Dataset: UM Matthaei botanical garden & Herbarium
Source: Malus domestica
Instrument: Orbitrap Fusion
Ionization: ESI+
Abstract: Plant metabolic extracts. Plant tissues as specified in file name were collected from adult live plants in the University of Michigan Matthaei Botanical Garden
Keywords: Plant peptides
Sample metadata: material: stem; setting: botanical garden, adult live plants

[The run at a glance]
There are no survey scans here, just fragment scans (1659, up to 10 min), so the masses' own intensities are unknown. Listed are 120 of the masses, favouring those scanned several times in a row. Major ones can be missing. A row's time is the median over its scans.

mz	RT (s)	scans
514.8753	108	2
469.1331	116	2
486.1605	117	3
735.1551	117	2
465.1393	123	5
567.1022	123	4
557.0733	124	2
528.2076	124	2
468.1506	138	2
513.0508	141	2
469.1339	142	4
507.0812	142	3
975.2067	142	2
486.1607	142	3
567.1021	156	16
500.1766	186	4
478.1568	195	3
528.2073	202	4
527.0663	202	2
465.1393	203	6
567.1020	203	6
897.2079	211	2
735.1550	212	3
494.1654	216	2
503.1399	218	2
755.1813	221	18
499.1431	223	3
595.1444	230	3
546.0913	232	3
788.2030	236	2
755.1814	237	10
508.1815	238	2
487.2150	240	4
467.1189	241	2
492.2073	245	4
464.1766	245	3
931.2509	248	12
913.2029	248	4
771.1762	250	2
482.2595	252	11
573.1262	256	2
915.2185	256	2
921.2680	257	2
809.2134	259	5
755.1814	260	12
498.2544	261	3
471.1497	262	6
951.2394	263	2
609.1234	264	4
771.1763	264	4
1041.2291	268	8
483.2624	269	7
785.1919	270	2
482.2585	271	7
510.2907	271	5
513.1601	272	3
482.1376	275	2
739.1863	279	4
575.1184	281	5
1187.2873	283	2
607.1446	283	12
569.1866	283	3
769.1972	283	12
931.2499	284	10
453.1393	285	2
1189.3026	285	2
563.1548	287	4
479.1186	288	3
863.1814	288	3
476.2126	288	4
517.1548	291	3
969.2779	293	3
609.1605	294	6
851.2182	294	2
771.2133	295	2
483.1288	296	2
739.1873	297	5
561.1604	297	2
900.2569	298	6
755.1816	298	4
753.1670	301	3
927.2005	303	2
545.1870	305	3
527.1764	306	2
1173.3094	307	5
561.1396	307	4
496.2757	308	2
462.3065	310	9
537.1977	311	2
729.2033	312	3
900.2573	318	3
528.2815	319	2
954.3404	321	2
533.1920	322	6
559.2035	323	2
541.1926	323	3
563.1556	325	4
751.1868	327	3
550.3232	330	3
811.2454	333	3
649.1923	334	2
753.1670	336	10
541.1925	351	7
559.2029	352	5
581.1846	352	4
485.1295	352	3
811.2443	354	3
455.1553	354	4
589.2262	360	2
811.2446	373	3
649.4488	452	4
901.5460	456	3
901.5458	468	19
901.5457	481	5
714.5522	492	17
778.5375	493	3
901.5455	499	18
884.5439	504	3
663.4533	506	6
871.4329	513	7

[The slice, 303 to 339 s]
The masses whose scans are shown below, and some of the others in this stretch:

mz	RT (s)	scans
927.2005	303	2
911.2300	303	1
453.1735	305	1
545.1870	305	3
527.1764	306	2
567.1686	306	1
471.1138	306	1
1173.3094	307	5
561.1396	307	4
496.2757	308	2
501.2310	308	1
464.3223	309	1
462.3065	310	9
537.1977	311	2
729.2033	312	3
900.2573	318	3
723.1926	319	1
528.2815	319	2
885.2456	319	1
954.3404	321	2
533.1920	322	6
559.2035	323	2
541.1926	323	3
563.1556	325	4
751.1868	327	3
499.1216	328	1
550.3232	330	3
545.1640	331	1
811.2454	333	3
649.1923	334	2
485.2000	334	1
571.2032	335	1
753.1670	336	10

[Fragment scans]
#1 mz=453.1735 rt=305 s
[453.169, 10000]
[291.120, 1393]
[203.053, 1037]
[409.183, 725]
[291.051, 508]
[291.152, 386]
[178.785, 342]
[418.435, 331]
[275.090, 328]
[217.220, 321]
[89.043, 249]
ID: Neutral losses: CO2 to 409.183, C6H10O5 to 291.120.

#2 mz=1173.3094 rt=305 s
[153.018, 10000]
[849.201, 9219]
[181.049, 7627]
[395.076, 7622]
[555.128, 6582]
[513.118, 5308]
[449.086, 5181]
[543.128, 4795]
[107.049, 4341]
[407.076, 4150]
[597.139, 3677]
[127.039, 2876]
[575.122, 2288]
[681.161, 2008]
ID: Best ion formula, uncertain: C57H57O27+. (p = 0.79).
Fragment ions:
  849.201 C45H37O17+
  681.161 C37H29O13+
  513.118 C29H21O9+
  449.086 C24H17O9+
  407.076 C22H15O8+
  395.076 C21H15O8+
  181.049 C9H9O4+
  153.018 C7H5O4+
  127.039 C6H7O3+
  107.049 C7H7O+

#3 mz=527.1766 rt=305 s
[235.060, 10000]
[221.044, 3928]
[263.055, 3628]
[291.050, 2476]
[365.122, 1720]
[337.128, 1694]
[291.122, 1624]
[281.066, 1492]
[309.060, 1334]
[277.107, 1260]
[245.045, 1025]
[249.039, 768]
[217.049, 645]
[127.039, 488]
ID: Likely formula C24H30O13 ([M+H]+, ion C24H31O13+). (p = 0.78).
Fragment ions:
  365.122 C18H21O8+
  337.128 C17H21O7+
  309.060 C14H13O8+
  291.122 C16H19O5+
  291.050 C14H11O7+
  281.066 C13H13O7+
  277.107 C15H17O5+
  263.055 C13H11O6+
  249.039 C12H9O6+
  245.045 C13H9O5+
  235.060 C12H11O5+
  221.044 C11H9O5+
  217.049 C12H9O4+
  127.039 C6H7O3+

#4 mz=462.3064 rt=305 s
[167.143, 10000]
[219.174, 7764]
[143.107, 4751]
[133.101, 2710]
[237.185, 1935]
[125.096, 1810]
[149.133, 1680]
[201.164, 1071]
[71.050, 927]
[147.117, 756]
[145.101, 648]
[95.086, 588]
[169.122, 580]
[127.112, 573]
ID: Likely formula C23H40O8 ([M+NH4]+, ion C23H44NO8+). (p = 0.81).
Fragment ions:
  237.185 C15H25O2+
  219.174 C15H23O+
  201.164 C15H21+
  169.122 C10H17O2+
  167.143 C11H19O+
  149.133 C11H17+
  147.117 C11H15+
  145.101 C11H13+
  143.107 C8H15O2+
  133.101 C10H13+
  127.112 C8H15O+
  125.096 C8H13O+
  95.086 C7H11+
  71.050 C4H7O+

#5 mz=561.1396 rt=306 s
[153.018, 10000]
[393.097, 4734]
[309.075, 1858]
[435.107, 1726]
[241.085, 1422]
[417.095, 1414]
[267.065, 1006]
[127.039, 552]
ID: Likely formula C30H24O11 ([M+H]+, ion C30H25O11+). (p = 0.98).
Fragment ions:
  435.107 C24H19O8+
  393.097 C22H17O7+
  309.075 C18H13O5+
  267.065 C16H11O4+
  241.085 C15H13O3+
  153.018 C7H5O4+
  127.039 C6H7O3+

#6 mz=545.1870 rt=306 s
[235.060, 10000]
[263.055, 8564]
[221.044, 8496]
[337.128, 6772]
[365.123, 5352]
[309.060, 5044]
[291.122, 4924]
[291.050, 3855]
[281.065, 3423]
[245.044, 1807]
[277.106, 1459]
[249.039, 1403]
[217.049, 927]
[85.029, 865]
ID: Likely formula C24H32O14 ([M+H]+, ion C24H33O14+). (p = 0.98).
Fragment ions:
  365.123 C18H21O8+
  337.128 C17H21O7+
  309.060 C14H13O8+
  291.122 C16H19O5+
  291.050 C14H11O7+
  281.065 C13H13O7+
  277.106 C15H17O5+
  263.055 C13H11O6+
  249.039 C12H9O6+
  245.044 C13H9O5+
  235.060 C12H11O5+
  221.044 C11H9O5+
  217.049 C12H9O4+
  85.029 C4H5O2+

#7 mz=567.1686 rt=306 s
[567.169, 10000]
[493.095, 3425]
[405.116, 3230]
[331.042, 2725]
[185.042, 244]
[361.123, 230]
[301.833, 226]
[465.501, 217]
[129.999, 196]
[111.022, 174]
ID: Elutes with scan 6, and together they fit one molecule, C24H32O14, as [M+H]+ there and [M+Na]+ here. That would make the ion C24H32NaO14+.
Fragment ions:
  567.169 C24H32NaO14+ (precursor)
  493.095 C20H22NaO13+ (loss of C4H10O)
  405.116 C18H22NaO9+
  331.042 C14H12NaO8+
  185.042 C6H10NaO5+

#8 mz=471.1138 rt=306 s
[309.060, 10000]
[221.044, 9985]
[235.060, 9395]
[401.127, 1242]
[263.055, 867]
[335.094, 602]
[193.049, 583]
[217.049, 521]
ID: Best ion formula, uncertain: C20H23O13+. (p = 0.64).
Fragment ions:
  309.060 C14H13O8+
  263.055 C13H11O6+
  235.060 C12H11O5+
  221.044 C11H9O5+
  193.049 C10H9O4+

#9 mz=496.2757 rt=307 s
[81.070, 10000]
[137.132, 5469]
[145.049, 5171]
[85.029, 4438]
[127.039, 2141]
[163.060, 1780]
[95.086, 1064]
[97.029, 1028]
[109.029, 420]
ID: [M+NH4]+ of C22H38O11; a weak lead is Jasminoside N, CC(C)=CCCC(C)=CCOC1OC(COC2OC(CO)C(O)C(O)C2O)C(O)C(O)C1O or something close to it. (p = 0.51).
Candidates for C22H38O11 [M+NH4]+, with the chance of each:
  Jasminoside N, CC(C)=CCCC(C)=CCOC1OC(COC2OC(CO)C(O)C(O)C2O)C(O)C(O)C1O, p=0.12
  C=CC(C)(CCC=C(C)C)OC1OC(CO)C(OC2OC(CO)C(O)C(O)C2O)C(O)C1O, p=0.09
  CC(C)=CCCC(C)=CCOC1OC(CO)C(OC2OC(CO)C(O)C(O)C2O)C(O)C1O, p=0.06
  C=CC(C)(CCC=C(C)C)OC1OC(COC2OC(CO)C(O)C(O)C2O)C(O)C(O)C1O (in silico), p=0.03
  none of these, p=0.70
Fragment ions:
  163.060 C6H11O5+
  145.049 C6H9O4+
  137.132 C10H17+
  127.039 C6H7O3+
  109.029 C6H5O2+
  97.029 C5H5O2+
  95.086 C7H11+
  85.029 C4H5O2+
  81.070 C6H9+

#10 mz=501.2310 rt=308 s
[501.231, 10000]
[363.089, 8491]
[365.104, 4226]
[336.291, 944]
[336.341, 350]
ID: Appears at about the same time as scan 9, and the two masses fit one molecule, C22H38O11, as [M+NH4]+ there and [M+Na]+ here. That would make the ion C22H38NaO11+.
Fragment ions:
  501.231 C22H38NaO11+ (precursor)
  365.104 C12H22NaO11+
  363.089 C12H20NaO11+

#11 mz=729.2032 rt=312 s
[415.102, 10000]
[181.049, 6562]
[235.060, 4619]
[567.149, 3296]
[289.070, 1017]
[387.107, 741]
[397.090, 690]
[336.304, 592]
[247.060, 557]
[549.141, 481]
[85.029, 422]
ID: Best ion formula, uncertain: C35H37O17+. (p = 0.51).
Fragment ions:
  567.149 C29H27O12+
  549.141 C29H25O11+
  415.102 C21H19O9+
  387.107 C20H19O8+
  289.070 C15H13O6+
  247.060 C13H11O5+
  235.060 C12H11O5+
  181.049 C9H9O4+
  85.029 C4H5O2+

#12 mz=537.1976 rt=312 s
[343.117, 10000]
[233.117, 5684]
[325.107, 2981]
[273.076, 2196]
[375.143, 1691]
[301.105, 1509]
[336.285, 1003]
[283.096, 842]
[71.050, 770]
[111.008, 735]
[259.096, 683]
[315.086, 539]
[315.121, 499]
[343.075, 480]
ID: Best ion formula, uncertain: C26H33O12+. (p = 0.51).
Fragment ions:
  375.143 C20H23O7+
  343.117 C19H19O6+
  325.107 C19H17O5+
  315.086 C17H15O6+
  283.096 C17H15O4+
  273.076 C15H13O5+
  259.096 C15H15O4+
  233.117 C14H17O3+
  111.008 C5H3O3+
  71.050 C4H7O+

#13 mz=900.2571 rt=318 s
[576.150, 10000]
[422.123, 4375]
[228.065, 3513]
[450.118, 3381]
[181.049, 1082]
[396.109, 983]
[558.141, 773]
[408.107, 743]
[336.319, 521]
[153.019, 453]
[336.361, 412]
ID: Likely formula C42H45NO21 ([M+H]+, ion C42H46NO21+). (p = 0.73).
Fragment ions:
  576.150 C30H26NO11+
  558.141 C30H24NO10+
  450.118 C24H20NO8+
  422.123 C23H20NO7+
  408.107 C22H18NO7+
  396.109 C21H18NO7+
  228.065 C13H10NO3+
  181.049 C9H9O4+
  153.019 C7H5O4+

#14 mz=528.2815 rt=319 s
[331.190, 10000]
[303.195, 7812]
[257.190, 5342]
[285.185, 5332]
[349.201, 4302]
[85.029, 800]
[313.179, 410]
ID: Likely formula C26H38O10 ([M+NH4]+, ion C26H42NO10+). (p = 0.97).
Fragment ions:
  349.201 C20H29O5+
  331.190 C20H27O4+
  303.195 C19H27O3+
  285.185 C19H25O2+
  257.190 C18H25O+
  85.029 C4H5O2+

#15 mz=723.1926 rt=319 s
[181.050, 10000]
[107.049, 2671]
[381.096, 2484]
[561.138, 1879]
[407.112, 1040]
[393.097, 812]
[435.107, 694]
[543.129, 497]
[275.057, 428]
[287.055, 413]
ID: Best ion formula, uncertain: C36H35O16+. (p = 0.53).
Fragment ions:
  561.138 C30H25O11+
  543.129 C30H23O10+
  435.107 C24H19O8+
  407.112 C23H19O7+
  393.097 C22H17O7+
  381.096 C21H17O7+
  287.055 C15H11O6+
  275.057 C14H11O6+
  181.050 C9H9O4+
  107.049 C7H7O+

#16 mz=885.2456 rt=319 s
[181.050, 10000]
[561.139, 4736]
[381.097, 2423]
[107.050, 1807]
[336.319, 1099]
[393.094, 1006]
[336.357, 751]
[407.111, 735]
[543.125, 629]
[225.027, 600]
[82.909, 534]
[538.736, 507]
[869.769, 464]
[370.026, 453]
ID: Neutral losses: C12H20O10 to 561.139. Fragments with one fitting formula: 107.050 C7H7O+.

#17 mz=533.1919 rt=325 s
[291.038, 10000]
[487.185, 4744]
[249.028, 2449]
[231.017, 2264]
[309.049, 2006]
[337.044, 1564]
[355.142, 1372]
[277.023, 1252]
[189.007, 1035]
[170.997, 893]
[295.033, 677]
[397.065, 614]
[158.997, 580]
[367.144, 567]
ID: Neutral losses: CH2O2 to 487.185. Candidate ion formulas, none certain: C20H39O12P2+, score 0.18.

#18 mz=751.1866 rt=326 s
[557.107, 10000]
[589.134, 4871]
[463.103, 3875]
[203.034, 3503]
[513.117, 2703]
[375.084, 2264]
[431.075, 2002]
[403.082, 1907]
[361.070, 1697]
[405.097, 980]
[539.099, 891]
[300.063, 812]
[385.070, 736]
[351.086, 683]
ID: The ion is C37H35O17+. (p = 0.92).
Fragment ions:
  589.134 C31H25O12+
  557.107 C30H21O11+
  539.099 C30H19O10+
  513.117 C29H21O9+
  463.103 C25H19O9+
  431.075 C24H15O8+
  405.097 C23H17O7+
  403.082 C23H15O7+
  385.070 C23H13O6+
  361.070 C21H13O6+
  351.086 C20H15O6+
  203.034 C11H7O4+

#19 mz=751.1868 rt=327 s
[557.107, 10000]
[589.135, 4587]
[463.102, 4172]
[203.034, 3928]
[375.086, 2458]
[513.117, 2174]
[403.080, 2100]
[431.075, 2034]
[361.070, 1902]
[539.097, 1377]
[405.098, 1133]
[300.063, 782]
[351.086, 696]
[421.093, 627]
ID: The ion is C37H35O17+. (p = 0.92).
Fragment ions:
  589.135 C31H25O12+
  557.107 C30H21O11+
  539.097 C30H19O10+
  513.117 C29H21O9+
  463.102 C25H19O9+
  431.075 C24H15O8+
  421.093 C23H17O8+
  405.098 C23H17O7+
  403.080 C23H15O7+
  375.086 C22H15O6+
  361.070 C21H13O6+
  351.086 C20H15O6+
  203.034 C11H7O4+

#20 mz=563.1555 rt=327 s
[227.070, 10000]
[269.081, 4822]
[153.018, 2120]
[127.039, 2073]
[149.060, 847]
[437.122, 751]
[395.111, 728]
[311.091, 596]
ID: Likely formula C30H26O11 ([M+H]+, ion C30H27O11+). (p = 0.87).
Fragment ions:
  437.122 C24H21O8+
  311.091 C18H15O5+
  269.081 C16H13O4+
  227.070 C14H11O3+
  153.018 C7H5O4+
  149.060 C9H9O2+
  127.039 C6H7O3+

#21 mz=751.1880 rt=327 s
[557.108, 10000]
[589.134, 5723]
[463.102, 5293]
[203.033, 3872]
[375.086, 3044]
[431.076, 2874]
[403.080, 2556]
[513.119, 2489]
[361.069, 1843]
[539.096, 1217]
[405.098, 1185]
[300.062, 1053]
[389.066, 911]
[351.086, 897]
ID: The ion is C37H35O17+. (p = 0.92).
Fragment ions:
  589.134 C31H25O12+
  557.108 C30H21O11+
  539.096 C30H19O10+
  513.119 C29H21O9+
  463.102 C25H19O9+
  431.076 C24H15O8+
  405.098 C23H17O7+
  403.080 C23H15O7+
  389.066 C22H13O7+
  375.086 C22H15O6+
  351.086 C20H15O6+
  300.062 C16H12O6+•
  203.033 C11H7O4+

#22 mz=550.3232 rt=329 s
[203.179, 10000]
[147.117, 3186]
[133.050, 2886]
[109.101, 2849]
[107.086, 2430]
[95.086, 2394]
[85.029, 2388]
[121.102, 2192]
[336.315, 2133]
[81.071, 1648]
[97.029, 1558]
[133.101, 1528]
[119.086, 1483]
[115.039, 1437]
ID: Likely formula C26H44O11 ([M+NH4]+, ion C26H48NO11+). (p = 0.98).
Fragment ions:
  203.179 C15H23+
  147.117 C11H15+
  133.101 C10H13+
  133.050 C5H9O4+
  121.102 C9H13+
  119.086 C9H11+
  115.039 C5H7O3+
  109.101 C8H13+
  107.086 C8H11+
  97.029 C5H5O2+
  95.086 C7H11+
  85.029 C4H5O2+
  81.071 C6H9+

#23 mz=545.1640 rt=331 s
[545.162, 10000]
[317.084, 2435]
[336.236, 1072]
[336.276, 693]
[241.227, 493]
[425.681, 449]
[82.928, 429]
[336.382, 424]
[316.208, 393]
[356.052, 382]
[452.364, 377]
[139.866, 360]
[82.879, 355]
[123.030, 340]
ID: The ion is C25H30NaO12+. A better scan would help confirm this.

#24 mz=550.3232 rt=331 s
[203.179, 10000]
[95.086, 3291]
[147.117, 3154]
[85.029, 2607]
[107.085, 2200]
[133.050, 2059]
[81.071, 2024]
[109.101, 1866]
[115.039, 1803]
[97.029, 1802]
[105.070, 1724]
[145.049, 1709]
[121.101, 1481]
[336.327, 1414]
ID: Likely formula C26H44O11 ([M+NH4]+, ion C26H48NO11+). (p = 0.98).
Fragment ions:
  336.327 C22H42NO+
  203.179 C15H23+
  147.117 C11H15+
  145.049 C6H9O4+
  133.050 C5H9O4+
  121.101 C9H13+
  115.039 C5H7O3+
  109.101 C8H13+
  107.085 C8H11+
  105.070 C8H9+
  97.029 C5H5O2+
  95.086 C7H11+
  85.029 C4H5O2+
  81.071 C6H9+

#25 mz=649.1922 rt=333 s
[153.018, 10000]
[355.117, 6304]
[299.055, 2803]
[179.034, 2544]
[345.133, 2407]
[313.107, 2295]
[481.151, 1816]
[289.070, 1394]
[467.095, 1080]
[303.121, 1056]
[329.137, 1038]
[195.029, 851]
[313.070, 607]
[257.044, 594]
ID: Best ion formula, uncertain: C34H33O13+. This ion alone may not settle the call. (p = 0.57).
Fragment ions:
  481.151 C26H25O9+
  467.095 C24H19O10+
  355.117 C20H19O6+
  345.133 C19H21O6+
  329.137 C19H21O5+
  313.107 C18H17O5+
  313.070 C17H13O6+
  299.055 C16H11O6+
  289.070 C15H13O6+
  257.044 C14H9O5+
  195.029 C9H7O5+
  179.034 C9H7O4+
  153.018 C7H5O4+

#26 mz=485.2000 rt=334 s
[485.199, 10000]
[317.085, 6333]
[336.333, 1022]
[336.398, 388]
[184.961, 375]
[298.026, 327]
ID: Best ion formula, uncertain: C21H34NaO11+. (p = 0.71).
Fragment ions:
  485.199 C21H34NaO11+ (precursor)
  317.085 C11H18NaO9+

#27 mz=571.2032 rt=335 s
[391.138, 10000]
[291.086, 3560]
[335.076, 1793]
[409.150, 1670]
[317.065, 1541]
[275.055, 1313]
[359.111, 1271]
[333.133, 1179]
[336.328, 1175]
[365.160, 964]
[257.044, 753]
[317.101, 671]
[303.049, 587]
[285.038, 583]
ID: Best ion formula, uncertain: C26H35O14+. (p = 0.84).
Fragment ions:
  409.150 C20H25O9+
  391.138 C20H23O8+
  365.160 C19H25O7+
  359.111 C19H19O7+
  335.076 C16H15O8+
  333.133 C18H21O6+
  317.065 C16H13O7+
  303.049 C15H11O7+
  291.086 C15H15O6+
  285.038 C15H9O6+
  275.055 C14H11O6+
  257.044 C14H9O5+

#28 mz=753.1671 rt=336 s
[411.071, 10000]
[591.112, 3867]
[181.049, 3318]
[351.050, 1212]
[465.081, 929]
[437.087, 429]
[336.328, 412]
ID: Best ion formula, uncertain: C36H33O18+. (p = 0.68).
Fragment ions:
  591.112 C30H23O13+
  465.081 C24H17O10+
  437.087 C23H17O9+
  411.071 C21H15O9+
  351.050 C19H11O7+
  181.049 C9H9O4+

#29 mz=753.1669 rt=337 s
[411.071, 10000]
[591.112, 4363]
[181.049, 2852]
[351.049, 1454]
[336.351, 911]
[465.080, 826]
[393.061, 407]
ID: Best ion formula, uncertain: C36H33O18+. (p = 0.68).
Fragment ions:
  591.112 C30H23O13+
  465.080 C24H17O10+
  411.071 C21H15O9+
  393.061 C21H13O8+
  351.049 C19H11O7+
  181.049 C9H9O4+

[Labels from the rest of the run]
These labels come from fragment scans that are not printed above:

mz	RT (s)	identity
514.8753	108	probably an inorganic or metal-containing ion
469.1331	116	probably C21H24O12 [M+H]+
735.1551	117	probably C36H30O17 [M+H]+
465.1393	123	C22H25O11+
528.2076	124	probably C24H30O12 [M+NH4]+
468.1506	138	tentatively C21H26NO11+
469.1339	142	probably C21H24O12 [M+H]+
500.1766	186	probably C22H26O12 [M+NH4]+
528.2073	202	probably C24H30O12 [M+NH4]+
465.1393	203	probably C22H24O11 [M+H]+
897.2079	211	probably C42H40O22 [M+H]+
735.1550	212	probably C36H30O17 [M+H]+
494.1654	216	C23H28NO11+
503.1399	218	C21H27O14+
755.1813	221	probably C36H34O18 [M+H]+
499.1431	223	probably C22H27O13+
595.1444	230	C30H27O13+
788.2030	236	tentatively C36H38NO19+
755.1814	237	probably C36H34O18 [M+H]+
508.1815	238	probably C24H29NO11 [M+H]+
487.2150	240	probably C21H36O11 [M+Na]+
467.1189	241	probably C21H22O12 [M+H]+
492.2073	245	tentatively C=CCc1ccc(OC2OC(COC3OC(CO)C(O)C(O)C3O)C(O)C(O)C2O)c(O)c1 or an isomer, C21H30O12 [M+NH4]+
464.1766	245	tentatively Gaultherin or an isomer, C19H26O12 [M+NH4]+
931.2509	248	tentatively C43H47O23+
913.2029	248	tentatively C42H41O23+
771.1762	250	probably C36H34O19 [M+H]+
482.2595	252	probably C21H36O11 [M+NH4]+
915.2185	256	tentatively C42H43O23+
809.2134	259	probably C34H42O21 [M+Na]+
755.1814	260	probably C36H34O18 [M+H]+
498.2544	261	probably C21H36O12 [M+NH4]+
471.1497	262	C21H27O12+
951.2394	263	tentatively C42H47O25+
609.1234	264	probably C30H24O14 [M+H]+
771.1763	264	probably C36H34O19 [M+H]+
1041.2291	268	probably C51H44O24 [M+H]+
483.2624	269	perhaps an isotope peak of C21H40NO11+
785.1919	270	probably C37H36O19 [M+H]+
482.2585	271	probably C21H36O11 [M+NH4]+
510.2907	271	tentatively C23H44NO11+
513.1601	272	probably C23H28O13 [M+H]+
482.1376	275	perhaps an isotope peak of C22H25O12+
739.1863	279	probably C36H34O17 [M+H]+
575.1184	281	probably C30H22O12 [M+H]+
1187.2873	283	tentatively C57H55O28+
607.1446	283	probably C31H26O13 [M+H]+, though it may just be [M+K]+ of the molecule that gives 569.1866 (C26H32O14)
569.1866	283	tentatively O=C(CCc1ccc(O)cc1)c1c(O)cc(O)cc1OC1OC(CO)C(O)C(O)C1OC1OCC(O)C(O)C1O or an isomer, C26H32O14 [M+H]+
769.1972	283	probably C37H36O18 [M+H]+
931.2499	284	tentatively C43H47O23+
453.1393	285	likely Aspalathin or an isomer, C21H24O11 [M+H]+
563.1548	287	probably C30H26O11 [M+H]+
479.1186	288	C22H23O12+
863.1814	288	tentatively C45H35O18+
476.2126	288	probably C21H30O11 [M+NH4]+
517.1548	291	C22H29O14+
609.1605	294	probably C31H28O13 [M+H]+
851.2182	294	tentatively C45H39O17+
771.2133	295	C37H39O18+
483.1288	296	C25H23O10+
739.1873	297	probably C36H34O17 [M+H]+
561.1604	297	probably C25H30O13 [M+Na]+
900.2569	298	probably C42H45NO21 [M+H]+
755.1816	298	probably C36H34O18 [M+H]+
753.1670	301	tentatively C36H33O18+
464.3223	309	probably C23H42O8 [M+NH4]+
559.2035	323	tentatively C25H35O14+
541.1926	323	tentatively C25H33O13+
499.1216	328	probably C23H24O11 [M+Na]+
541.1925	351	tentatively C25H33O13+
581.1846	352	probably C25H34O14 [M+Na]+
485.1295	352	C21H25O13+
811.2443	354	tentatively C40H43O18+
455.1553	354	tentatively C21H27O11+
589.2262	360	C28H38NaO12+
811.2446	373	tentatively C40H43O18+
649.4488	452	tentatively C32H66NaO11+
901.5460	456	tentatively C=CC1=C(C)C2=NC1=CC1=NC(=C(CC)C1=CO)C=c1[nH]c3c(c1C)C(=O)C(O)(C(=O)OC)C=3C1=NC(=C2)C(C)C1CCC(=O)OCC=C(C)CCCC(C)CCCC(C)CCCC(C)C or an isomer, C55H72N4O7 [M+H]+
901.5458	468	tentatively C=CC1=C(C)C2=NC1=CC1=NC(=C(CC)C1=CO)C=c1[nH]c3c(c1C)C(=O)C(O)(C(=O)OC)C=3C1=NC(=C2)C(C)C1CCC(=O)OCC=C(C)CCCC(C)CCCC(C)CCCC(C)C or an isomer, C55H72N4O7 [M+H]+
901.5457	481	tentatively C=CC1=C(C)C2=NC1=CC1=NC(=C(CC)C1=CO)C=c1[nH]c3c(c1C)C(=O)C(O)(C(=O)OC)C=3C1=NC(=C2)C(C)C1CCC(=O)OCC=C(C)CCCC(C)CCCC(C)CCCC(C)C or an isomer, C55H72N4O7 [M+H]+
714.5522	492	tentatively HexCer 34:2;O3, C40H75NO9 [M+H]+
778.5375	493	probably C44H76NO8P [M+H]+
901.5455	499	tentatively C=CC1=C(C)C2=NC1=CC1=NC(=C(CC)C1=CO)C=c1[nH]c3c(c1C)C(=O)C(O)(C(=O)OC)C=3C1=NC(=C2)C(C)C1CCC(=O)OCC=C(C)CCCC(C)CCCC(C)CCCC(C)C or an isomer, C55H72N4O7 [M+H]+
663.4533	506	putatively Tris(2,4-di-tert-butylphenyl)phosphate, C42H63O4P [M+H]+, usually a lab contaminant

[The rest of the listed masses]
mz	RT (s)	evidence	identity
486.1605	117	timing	probably [M+NH4]+ of the molecule that gives 469.1331 (C21H24O12)
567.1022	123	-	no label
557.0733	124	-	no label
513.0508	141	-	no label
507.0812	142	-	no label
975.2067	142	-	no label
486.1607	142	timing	probably [M+NH4]+ of the molecule that gives 469.1339 (C21H24O12)
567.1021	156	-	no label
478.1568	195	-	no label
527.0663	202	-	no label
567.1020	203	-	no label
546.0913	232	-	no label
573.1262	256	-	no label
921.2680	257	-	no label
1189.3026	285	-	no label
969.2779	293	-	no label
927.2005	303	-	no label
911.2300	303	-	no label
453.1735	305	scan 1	no label
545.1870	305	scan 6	probably C24H32O14 [M+H]+
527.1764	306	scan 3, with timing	probably [M+H-H2O]+ of the molecule that gives 545.1870 (C24H32O14)
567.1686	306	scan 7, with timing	probably [M+Na]+ of the molecule that gives 545.1870 (C24H32O14)
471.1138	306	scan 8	tentatively C20H23O13+
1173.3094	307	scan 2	tentatively C57H57O27+
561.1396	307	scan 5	probably C30H24O11 [M+H]+
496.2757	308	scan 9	tentatively Jasminoside N or an isomer, C22H38O11 [M+NH4]+
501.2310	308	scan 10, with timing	probably [M+Na]+ of the molecule that gives 496.2757 (tentatively Jasminoside N or an isomer)
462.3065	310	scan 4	probably C23H40O8 [M+NH4]+
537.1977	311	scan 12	tentatively C26H33O12+
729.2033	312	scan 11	tentatively C35H37O17+
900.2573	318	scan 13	probably C42H45NO21 [M+H]+
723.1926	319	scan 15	tentatively C36H35O16+
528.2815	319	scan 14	probably C26H38O10 [M+NH4]+
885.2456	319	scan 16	no label
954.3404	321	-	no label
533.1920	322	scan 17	no label
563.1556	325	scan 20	probably C30H26O11 [M+H]+
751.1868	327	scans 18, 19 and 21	C37H35O17+
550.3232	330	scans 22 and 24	probably C26H44O11 [M+NH4]+
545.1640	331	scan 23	probably C25H30NaO12+
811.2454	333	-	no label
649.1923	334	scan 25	tentatively C34H33O13+
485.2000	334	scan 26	tentatively C21H34NaO11+
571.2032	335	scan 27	tentatively C26H35O14+
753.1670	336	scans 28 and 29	tentatively C36H33O18+
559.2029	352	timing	probably [M+H]+ of the molecule that gives 581.1846 (C25H34O14)
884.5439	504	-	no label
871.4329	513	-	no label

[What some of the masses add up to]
- At 116 s, 2 masses probably come from one molecule, C21H24O12: 469.1331 [M+H]+ and 486.1605 [M+NH4]+.
- At 142 s, 2 masses probably come from one molecule, C21H24O12: 469.1339 [M+H]+ and 486.1607 [M+NH4]+.
- At 305 s, 3 masses probably come from one molecule, C24H32O14: 545.1870 [M+H]+, 567.1686 [M+Na]+ and 527.1764 [M+H-H2O]+.
- At 308 s, 2 masses probably come from one molecule, tentatively Jasminoside N or an isomer (C22H38O11): 496.2757 [M+NH4]+ and 501.2310 [M+Na]+.
- At 352 s, 2 masses probably come from one molecule, C25H34O14: 581.1846 [M+Na]+ and 559.2029 [M+H]+.